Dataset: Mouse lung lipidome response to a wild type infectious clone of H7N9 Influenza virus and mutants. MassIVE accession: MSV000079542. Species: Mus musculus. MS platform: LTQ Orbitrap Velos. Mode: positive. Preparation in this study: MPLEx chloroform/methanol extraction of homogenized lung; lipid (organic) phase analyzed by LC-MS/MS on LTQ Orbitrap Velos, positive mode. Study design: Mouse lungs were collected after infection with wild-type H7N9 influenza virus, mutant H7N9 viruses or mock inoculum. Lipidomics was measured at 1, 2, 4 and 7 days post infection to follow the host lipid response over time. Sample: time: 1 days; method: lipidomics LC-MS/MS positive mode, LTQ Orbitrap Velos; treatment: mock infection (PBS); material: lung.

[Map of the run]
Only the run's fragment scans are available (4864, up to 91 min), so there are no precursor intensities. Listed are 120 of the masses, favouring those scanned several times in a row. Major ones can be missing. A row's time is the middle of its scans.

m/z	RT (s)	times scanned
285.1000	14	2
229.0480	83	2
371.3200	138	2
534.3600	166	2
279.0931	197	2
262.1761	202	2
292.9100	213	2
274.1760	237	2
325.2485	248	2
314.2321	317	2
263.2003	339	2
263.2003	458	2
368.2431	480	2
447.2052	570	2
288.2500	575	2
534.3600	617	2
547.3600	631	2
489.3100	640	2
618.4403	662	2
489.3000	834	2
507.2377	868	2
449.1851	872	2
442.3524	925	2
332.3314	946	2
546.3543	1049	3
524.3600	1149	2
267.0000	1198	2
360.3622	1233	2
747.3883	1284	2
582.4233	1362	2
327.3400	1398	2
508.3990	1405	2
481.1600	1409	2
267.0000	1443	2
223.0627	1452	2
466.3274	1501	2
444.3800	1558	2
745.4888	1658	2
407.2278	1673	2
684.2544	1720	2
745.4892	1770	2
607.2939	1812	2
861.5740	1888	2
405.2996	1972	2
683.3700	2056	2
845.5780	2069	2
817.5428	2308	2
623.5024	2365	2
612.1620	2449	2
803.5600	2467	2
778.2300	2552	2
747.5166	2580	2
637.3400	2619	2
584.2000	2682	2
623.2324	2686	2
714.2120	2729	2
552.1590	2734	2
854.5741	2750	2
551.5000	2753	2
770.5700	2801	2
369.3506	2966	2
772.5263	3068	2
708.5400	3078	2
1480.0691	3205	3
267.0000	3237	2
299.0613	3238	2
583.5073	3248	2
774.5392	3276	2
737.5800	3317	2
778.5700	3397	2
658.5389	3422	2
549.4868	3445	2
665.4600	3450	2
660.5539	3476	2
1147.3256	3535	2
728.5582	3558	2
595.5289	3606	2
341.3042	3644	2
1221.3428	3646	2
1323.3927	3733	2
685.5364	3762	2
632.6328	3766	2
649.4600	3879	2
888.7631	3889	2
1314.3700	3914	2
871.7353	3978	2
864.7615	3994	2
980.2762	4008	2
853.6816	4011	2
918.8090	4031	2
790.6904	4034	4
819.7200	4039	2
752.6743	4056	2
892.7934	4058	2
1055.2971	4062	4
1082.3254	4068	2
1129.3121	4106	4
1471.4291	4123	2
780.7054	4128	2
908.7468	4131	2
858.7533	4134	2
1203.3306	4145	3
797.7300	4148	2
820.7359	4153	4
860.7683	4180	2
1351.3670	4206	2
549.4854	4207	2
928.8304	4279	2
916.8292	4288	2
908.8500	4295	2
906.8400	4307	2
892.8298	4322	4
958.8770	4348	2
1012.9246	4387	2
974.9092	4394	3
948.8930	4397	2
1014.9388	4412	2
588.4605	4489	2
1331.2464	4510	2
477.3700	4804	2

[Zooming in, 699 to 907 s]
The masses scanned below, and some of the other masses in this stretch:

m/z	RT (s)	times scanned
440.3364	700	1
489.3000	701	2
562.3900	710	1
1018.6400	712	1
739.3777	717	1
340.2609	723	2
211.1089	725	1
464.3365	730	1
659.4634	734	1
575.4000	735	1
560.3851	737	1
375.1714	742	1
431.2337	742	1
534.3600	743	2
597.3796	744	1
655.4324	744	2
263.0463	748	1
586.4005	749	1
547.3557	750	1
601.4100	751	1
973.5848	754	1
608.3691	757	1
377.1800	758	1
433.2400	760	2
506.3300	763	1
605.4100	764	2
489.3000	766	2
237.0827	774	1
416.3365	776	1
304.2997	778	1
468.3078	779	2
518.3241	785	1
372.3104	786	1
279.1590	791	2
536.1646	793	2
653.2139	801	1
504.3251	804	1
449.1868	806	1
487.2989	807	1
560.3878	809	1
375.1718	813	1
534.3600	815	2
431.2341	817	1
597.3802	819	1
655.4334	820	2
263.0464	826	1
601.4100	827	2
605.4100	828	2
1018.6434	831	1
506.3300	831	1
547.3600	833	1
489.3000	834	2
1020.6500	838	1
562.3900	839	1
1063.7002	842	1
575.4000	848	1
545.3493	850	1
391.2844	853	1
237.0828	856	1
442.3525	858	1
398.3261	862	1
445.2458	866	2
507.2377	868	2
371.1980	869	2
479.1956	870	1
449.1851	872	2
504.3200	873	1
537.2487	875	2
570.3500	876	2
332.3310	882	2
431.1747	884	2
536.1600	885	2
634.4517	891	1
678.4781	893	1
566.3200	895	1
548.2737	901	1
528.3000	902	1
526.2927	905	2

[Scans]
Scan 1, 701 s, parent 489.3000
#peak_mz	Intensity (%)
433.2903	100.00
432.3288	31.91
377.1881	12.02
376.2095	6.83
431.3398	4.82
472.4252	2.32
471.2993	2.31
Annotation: Tentative composition C29H44O4P+. What was isolated is the M+2 isotope of that ion.

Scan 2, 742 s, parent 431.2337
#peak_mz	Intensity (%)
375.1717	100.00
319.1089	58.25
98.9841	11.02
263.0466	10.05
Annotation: Losses from the precursor: C4H8 to 375.1717. Tentative formulas, best first: C25H36O4P+, score 0.27.

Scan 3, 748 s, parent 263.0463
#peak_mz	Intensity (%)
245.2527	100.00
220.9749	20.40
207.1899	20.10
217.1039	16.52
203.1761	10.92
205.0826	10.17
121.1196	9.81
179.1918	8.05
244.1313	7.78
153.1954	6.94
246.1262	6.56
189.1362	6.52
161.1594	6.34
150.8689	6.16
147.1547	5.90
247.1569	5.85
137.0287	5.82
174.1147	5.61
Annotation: Tentative composition C13H12O4P+. This scan alone may not settle the call. Much of the strong signal is not assigned to this ion.

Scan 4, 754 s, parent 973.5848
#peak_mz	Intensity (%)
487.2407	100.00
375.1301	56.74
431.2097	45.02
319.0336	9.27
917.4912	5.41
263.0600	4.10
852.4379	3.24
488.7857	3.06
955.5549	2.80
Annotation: Tentatively CC(C)(C)c1cc2c(c(C(C)(C)C)c1)OP(=O)(O)Oc1c(cc(C(C)(C)C)cc1C(C)(C)C)C2 (C29H43O4P, [2M+H]+). Another ion of the same compound would help confirm this.
Peak assignments:
- m/z 263.0600 C10H17O4P2+
- m/z 431.2097 C21H37O5P2+

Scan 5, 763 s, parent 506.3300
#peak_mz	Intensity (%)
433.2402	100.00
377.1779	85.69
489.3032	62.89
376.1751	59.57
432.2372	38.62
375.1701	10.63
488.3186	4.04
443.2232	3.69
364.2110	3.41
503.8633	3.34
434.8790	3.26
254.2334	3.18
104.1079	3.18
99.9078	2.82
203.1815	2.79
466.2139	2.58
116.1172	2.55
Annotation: Losses from the precursor: NH3 to 489.3032.

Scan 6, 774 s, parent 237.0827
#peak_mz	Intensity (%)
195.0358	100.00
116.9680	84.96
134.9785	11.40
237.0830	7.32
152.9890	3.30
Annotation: Likely inorganic or metal-containing ion.

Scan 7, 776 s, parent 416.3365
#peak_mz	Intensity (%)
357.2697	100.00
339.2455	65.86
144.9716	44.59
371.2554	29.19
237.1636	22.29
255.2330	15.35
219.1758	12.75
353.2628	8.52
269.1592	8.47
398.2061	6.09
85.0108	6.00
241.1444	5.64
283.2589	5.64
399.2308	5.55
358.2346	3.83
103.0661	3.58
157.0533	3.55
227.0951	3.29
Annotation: Tentative composition C23H46NO5+. This scan alone may not settle the call.

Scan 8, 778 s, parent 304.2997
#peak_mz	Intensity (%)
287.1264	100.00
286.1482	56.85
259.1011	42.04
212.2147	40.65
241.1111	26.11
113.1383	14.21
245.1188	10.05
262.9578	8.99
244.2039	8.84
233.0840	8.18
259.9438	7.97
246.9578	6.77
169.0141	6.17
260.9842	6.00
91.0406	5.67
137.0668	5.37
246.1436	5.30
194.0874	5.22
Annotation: The ion is C21H38N+. This scan alone may not settle the call. Much of the strong signal is not assigned to this ion.

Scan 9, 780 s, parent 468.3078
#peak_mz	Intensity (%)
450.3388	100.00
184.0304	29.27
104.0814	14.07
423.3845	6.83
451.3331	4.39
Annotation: The ion is C22H47NO7P+. This scan alone may not settle the call. Much of the strong signal is not assigned to this ion.

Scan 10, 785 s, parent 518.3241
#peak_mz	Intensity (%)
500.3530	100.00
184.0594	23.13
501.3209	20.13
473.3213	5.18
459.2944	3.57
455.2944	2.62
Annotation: The ion is C26H49NO7P+. This scan alone may not settle the call. Much of the strong signal is not assigned to this ion.

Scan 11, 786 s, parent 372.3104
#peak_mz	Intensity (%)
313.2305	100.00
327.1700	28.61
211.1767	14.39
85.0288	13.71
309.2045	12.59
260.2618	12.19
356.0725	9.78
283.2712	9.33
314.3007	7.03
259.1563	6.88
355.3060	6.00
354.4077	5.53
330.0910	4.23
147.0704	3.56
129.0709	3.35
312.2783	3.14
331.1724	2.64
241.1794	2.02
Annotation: Tentative composition C21H42NO4+. Much of the strong signal is not assigned to this ion.

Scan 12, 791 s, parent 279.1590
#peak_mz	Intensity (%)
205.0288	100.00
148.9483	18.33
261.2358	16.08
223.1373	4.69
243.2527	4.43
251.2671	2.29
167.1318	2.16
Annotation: The ion is C16H23O4+. This scan alone may not settle the call. Much of the strong signal is not assigned to this ion.

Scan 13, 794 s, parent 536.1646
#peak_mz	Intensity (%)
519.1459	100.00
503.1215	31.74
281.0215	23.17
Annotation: Likely siloxane background ion. This scan alone may not settle the call.

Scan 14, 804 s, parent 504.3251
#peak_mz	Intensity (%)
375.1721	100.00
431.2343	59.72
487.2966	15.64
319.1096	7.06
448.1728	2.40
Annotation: Tentative composition C29H47NO4P+.
Peak assignments:
- m/z 319.1096 C17H20O4P+
- m/z 375.1721 C21H28O4P+
- m/z 431.2343 C25H36O4P+ (loss of C4H11N)
- m/z 487.2966 C29H44O4P+ (loss of NH3)
Possible structures for C29H43O4P [M+NH4]+ (probability):
- CC(C)(C)c1cc2c(c(C(C)(C)C)c1)OP(=O)(O)Oc1c(cc(C(C)(C)C)cc1C(C)(C)C)C2 (0.29)
- none of these (0.71)

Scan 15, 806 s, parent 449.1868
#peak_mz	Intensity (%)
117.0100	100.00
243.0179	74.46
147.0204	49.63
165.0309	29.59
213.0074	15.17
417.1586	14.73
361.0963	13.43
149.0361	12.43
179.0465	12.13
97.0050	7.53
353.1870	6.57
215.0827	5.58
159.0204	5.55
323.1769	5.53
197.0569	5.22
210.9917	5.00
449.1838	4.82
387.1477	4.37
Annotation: Tentative composition C20H35O7P2+.
Peak assignments:
- m/z 97.0050 CH6O3P+
- m/z 147.0204 C5H8O3P+
- m/z 149.0361 C5H10O3P+
- m/z 159.0204 C6H8O3P+
- m/z 165.0309 C5H10O4P+
- m/z 179.0465 C6H12O4P+
- m/z 210.9917 C5H9O5P2+
- m/z 213.0074 C5H11O5P2+
- m/z 215.0827 C10H16O3P+
- m/z 243.0179 C6H13O6P2+
- m/z 323.1769 C18H28O3P+
- m/z 353.1870 C19H30O4P+ (loss of CH5O3P)
- m/z 361.0963 C15H23O6P2+ (loss of C5H12O)
- m/z 387.1477 C18H29O5P2+ (loss of C2H6O2)
- m/z 417.1586 C19H31O6P2+ (loss of CH4O)
- m/z 449.1838 C20H35O7P2+ (precursor)

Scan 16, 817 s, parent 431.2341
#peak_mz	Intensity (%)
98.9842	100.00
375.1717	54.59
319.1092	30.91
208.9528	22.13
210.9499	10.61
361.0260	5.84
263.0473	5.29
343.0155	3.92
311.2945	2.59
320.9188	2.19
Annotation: Losses from the precursor: C4H8 to 375.1717. Tentative formulas, best first: C25H36O4P+, score 0.25.

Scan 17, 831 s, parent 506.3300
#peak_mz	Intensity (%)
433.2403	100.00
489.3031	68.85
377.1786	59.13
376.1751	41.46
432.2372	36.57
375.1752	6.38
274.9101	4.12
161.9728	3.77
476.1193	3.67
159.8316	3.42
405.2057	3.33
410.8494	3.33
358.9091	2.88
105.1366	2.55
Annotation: Losses from the precursor: NH3 to 489.3031.

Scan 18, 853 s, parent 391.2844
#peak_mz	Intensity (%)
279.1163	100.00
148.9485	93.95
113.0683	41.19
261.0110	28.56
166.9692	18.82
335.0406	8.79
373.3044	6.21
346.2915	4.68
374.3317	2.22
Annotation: Tentative composition C24H39O4+. This scan alone may not settle the call. Much of the strong signal is not assigned to this ion.

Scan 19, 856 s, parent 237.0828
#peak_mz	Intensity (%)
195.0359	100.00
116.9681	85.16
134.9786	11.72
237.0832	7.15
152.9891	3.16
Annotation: Likely inorganic or metal-containing ion.

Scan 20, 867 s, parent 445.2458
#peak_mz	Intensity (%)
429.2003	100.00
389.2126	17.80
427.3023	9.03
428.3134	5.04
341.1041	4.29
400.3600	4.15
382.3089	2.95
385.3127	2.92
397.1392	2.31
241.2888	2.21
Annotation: Likely siloxane background ion. This scan alone may not settle the call.

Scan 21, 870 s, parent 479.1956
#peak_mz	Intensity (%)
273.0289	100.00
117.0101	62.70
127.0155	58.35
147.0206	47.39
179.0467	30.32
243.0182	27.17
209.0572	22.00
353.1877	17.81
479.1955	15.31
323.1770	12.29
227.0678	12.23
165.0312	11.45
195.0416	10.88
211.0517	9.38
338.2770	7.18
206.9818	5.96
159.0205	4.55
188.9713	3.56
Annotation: Ion C21H37O8P2+, likely [M+H]+ of C21H36O8P2; structure open.
Peak assignments:
- m/z 127.0155 C2H8O4P+
- m/z 147.0206 C5H8O3P+
- m/z 159.0205 C6H8O3P+
- m/z 165.0312 C5H10O4P+
- m/z 179.0467 C6H12O4P+
- m/z 195.0416 C6H12O5P+
- m/z 206.9818 C2H9O7P2+
- m/z 209.0572 C7H14O5P+
- m/z 211.0517 C10H12O3P+
- m/z 243.0182 C6H13O6P2+
- m/z 273.0289 C7H15O7P2+
- m/z 323.1770 C18H28O3P+
- m/z 353.1877 C19H30O4P+
- m/z 479.1955 C21H37O8P2+ (precursor)
Possible structures for C21H36O8P2 [M+H]+ (probability):
- COP(=O)(OC)OCC1(CO)COP(Oc2ccc(C(C)(C)C)cc2C(C)(C)C)OC1 (in silico) (0.13)
- none of these (0.87)

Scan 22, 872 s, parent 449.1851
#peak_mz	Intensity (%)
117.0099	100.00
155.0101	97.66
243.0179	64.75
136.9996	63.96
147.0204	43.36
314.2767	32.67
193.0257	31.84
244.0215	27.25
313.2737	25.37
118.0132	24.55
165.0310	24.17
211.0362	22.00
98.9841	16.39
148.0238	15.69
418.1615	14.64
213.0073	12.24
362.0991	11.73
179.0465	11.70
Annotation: Unknown.

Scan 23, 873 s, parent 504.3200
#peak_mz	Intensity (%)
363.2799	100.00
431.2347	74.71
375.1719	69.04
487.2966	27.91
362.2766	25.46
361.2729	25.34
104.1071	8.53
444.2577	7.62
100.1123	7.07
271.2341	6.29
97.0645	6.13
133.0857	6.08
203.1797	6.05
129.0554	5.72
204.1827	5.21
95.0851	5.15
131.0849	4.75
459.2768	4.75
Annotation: Tentative composition C29H47NO4P+.
Peak assignments:
- m/z 95.0851 C7H11+
- m/z 97.0645 C6H9O+
- m/z 131.0849 C10H11+
- m/z 203.1797 C15H23+
- m/z 375.1719 C21H28O4P+
- m/z 431.2347 C25H36O4P+ (loss of C4H11N)
- m/z 487.2966 C29H44O4P+ (loss of NH3)
Possible structures for C29H43O4P [M+NH4]+ (probability):
- CC(C)(C)c1cc2c(c(C(C)(C)C)c1)OP(=O)(O)Oc1c(cc(C(C)(C)C)cc1C(C)(C)C)C2 (0.32)
- COP1(=O)Oc2c(cc(C(C)(C)C)cc2C(C)(C)C)-c2cc(C(C)(C)C)cc(C(C)(C)C)c2O1 (0.04)
- none of these (0.64)

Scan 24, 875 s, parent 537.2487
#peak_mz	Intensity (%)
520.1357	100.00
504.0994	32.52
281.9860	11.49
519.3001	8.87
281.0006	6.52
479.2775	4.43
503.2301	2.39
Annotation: Likely siloxane background ion. This scan alone may not settle the call.

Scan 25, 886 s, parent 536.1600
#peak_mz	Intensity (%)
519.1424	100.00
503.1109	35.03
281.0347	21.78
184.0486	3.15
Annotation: Likely siloxane background ion. This scan alone may not settle the call.

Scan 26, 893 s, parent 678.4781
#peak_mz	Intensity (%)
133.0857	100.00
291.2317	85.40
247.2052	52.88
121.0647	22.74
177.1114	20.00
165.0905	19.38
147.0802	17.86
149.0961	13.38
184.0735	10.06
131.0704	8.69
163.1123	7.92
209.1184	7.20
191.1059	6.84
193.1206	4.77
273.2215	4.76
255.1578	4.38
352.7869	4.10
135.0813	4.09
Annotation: [M+NH4]+ of C35H64O11; a weak lead is CCCCCCCCCc1ccc(OCCOCCOCCOCCOCCOCCOCCOCCOCCOCCO)cc1 or something close to it. Class: Phenol ethers.
Peak assignments:
- m/z 121.0647 C8H9O+
- m/z 131.0704 C6H11O3+
- m/z 133.0857 C6H13O3+
- m/z 135.0813 C9H11O+
- m/z 147.0802 C10H11O+
- m/z 149.0961 C10H13O+
- m/z 163.1123 C11H15O+
- m/z 165.0905 C10H13O2+
- m/z 177.1114 C8H17O4+
- m/z 191.1059 C12H15O2+
- m/z 247.2052 C17H27O+
- m/z 255.1578 C14H23O4+
- m/z 273.2215 C19H29O+
- m/z 291.2317 C19H31O2+
Possible structures for C35H64O11 [M+NH4]+ (probability):
- CCCCCCCCCc1ccc(OCCOCCOCCOCCOCCOCCOCCOCCOCCOCCO)cc1 (0.17)
- CC(C)CC(C)CC(C)c1ccc(OCCOCCOCCOCCOCCOCCOCCOCCOCCOCCO)cc1 (0.06)
- CCC(C)CCC(CC)c1ccc(OCCOCCOCCOCCOCCOCCOCCOCCOCCOCCO)cc1 (0.06)
- CCCCCCC(C)(C)c1ccc(OCCOCCOCCOCCOCCOCCOCCOCCOCCOCCO)cc1 (0.04)
- CC(C)CCCCCCc1ccc(OCCOCCOCCOCCOCCOCCOCCOCCOCCOCCO)cc1 (0.03)
- none of these (0.64)

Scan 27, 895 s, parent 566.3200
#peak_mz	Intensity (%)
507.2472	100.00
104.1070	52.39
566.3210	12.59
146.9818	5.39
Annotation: Likely the lipid LPC 20:4 (C28H50NO7P, [M+Na]+).
Peak assignments:
- m/z 104.1070 C5H14NO+
- m/z 146.9818 C2H5NaO4P+
- m/z 507.2472 C25H41NaO7P+ (loss of C3H9N)
- m/z 566.3210 C28H50NNaO7P+ (precursor)

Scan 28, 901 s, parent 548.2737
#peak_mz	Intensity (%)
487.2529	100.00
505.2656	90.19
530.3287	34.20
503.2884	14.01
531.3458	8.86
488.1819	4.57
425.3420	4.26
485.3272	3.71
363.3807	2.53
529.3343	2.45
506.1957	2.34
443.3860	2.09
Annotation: Tentative composition C27H44NNaO7P+. This scan alone may not settle the call.

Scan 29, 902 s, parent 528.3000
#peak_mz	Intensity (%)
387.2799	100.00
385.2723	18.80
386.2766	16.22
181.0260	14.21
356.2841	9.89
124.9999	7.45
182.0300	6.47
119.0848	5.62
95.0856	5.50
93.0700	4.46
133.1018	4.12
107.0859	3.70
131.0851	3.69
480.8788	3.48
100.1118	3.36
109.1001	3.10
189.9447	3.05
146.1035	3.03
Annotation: Low-mass fragments fit 119.0848 C9H11+, 95.0856 C7H11+.

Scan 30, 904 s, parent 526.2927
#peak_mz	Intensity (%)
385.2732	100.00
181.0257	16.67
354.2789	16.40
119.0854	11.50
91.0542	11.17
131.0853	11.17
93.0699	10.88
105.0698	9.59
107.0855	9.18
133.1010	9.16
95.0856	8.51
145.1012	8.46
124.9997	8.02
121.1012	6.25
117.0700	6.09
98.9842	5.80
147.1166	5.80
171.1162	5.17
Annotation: Fragments are those of a lysophosphatidylethanolamine. Mass fits LPE 22:6, C27H44NO7P, as [M+H]+.
Peak assignments:
- m/z 91.0542 C7H7+
- m/z 93.0699 C7H9+
- m/z 95.0856 C7H11+
- m/z 98.9842 H4O4P+
- m/z 105.0698 C8H9+
- m/z 107.0855 C8H11+
- m/z 117.0700 C9H9+
- m/z 119.0854 C9H11+
- m/z 121.1012 C9H13+
- m/z 131.0853 C10H11+
- m/z 133.1010 C10H13+
- m/z 145.1012 C11H13+
- m/z 147.1166 C11H15+
- m/z 171.1162 C13H15+
- m/z 181.0257 C5H10O5P+
- m/z 354.2789 C24H36NO+
- m/z 385.2732 C25H37O3+

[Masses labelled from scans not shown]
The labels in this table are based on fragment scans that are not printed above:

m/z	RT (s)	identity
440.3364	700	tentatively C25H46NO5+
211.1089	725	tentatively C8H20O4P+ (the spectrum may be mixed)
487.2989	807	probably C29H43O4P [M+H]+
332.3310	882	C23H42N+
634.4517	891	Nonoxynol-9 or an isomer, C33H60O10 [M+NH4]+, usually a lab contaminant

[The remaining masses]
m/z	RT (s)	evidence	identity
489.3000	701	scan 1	perhaps an isotope peak of C29H44O4P+
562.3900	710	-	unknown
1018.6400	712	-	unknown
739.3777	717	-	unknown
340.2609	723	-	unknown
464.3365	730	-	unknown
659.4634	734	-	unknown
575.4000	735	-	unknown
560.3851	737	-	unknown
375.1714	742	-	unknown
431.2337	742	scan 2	unknown
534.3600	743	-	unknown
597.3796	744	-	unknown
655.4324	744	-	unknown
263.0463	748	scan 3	tentatively C13H12O4P+ (the spectrum may be mixed)
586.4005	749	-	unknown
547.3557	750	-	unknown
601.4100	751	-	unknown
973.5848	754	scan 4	tentatively CC(C)(C)c1cc2c(c(C(C)(C)C)c1)OP(=O)(O)Oc1c(cc(C(C)(C)C)cc1C(C)(C)C)C2, C29H43O4P [2M+H]+, usually a lab contaminant
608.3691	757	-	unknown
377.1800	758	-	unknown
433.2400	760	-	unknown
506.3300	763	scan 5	unknown
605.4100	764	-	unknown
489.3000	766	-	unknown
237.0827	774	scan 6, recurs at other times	probably an inorganic or metal-containing ion (perhaps background, or a peak's tail)
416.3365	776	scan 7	tentatively C23H46NO5+
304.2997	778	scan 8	probably C21H38N+ (the spectrum may be mixed)
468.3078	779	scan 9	probably C22H47NO7P+ (the spectrum may be mixed)
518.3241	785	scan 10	probably C26H49NO7P+ (the spectrum may be mixed)
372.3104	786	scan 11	tentatively C21H42NO4+ (the spectrum may be mixed)
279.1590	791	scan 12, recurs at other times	probably C16H23O4+ (the spectrum may be mixed) (perhaps background, or a peak's tail)
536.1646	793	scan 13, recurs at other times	probably a siloxane background ion (perhaps background, or a peak's tail)
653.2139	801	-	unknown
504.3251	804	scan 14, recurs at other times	tentatively C29H47NO4P+ (perhaps background, or a peak's tail)
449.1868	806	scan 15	tentatively C20H35O7P2+
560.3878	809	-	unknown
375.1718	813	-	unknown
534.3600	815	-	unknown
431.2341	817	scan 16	unknown
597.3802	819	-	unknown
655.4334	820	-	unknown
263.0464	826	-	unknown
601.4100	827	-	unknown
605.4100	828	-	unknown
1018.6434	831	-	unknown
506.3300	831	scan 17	unknown
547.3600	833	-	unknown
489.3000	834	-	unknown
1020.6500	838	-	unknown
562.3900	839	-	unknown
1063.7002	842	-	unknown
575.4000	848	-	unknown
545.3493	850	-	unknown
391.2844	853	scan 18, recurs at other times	tentatively C24H39O4+ (the spectrum may be mixed) (perhaps background, or a peak's tail)
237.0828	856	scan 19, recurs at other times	probably an inorganic or metal-containing ion (perhaps background, or a peak's tail)
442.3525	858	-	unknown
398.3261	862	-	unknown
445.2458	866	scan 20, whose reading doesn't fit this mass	unknown
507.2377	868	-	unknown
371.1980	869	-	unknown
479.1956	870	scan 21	probably C21H36O8P2 [M+H]+
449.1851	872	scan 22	unknown
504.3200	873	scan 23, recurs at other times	tentatively C29H47NO4P+ (perhaps background, or a peak's tail)
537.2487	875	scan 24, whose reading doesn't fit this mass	unknown
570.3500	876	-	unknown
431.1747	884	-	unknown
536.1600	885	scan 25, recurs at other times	probably a siloxane background ion (perhaps background, or a peak's tail)
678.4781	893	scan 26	tentatively CCCCCCCCCc1ccc(OCCOCCOCCOCCOCCOCCOCCOCCOCCOCCO)cc1 or an isomer, C35H64O11 [M+NH4]+, usually a lab contaminant
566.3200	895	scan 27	likely LPC 20:4, C28H50NO7P [M+Na]+
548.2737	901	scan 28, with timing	probably [M+Na]+ of the molecule that gives 526.2927 (LPE 22:6)
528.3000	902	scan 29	unknown
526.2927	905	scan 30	LPE 22:6, C27H44NO7P [M+H]+

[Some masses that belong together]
- At 905 s, 2 masses probably come from one molecule, LPE 22:6 (C27H44NO7P): 526.2927 [M+H]+ and 548.2737 [M+Na]+.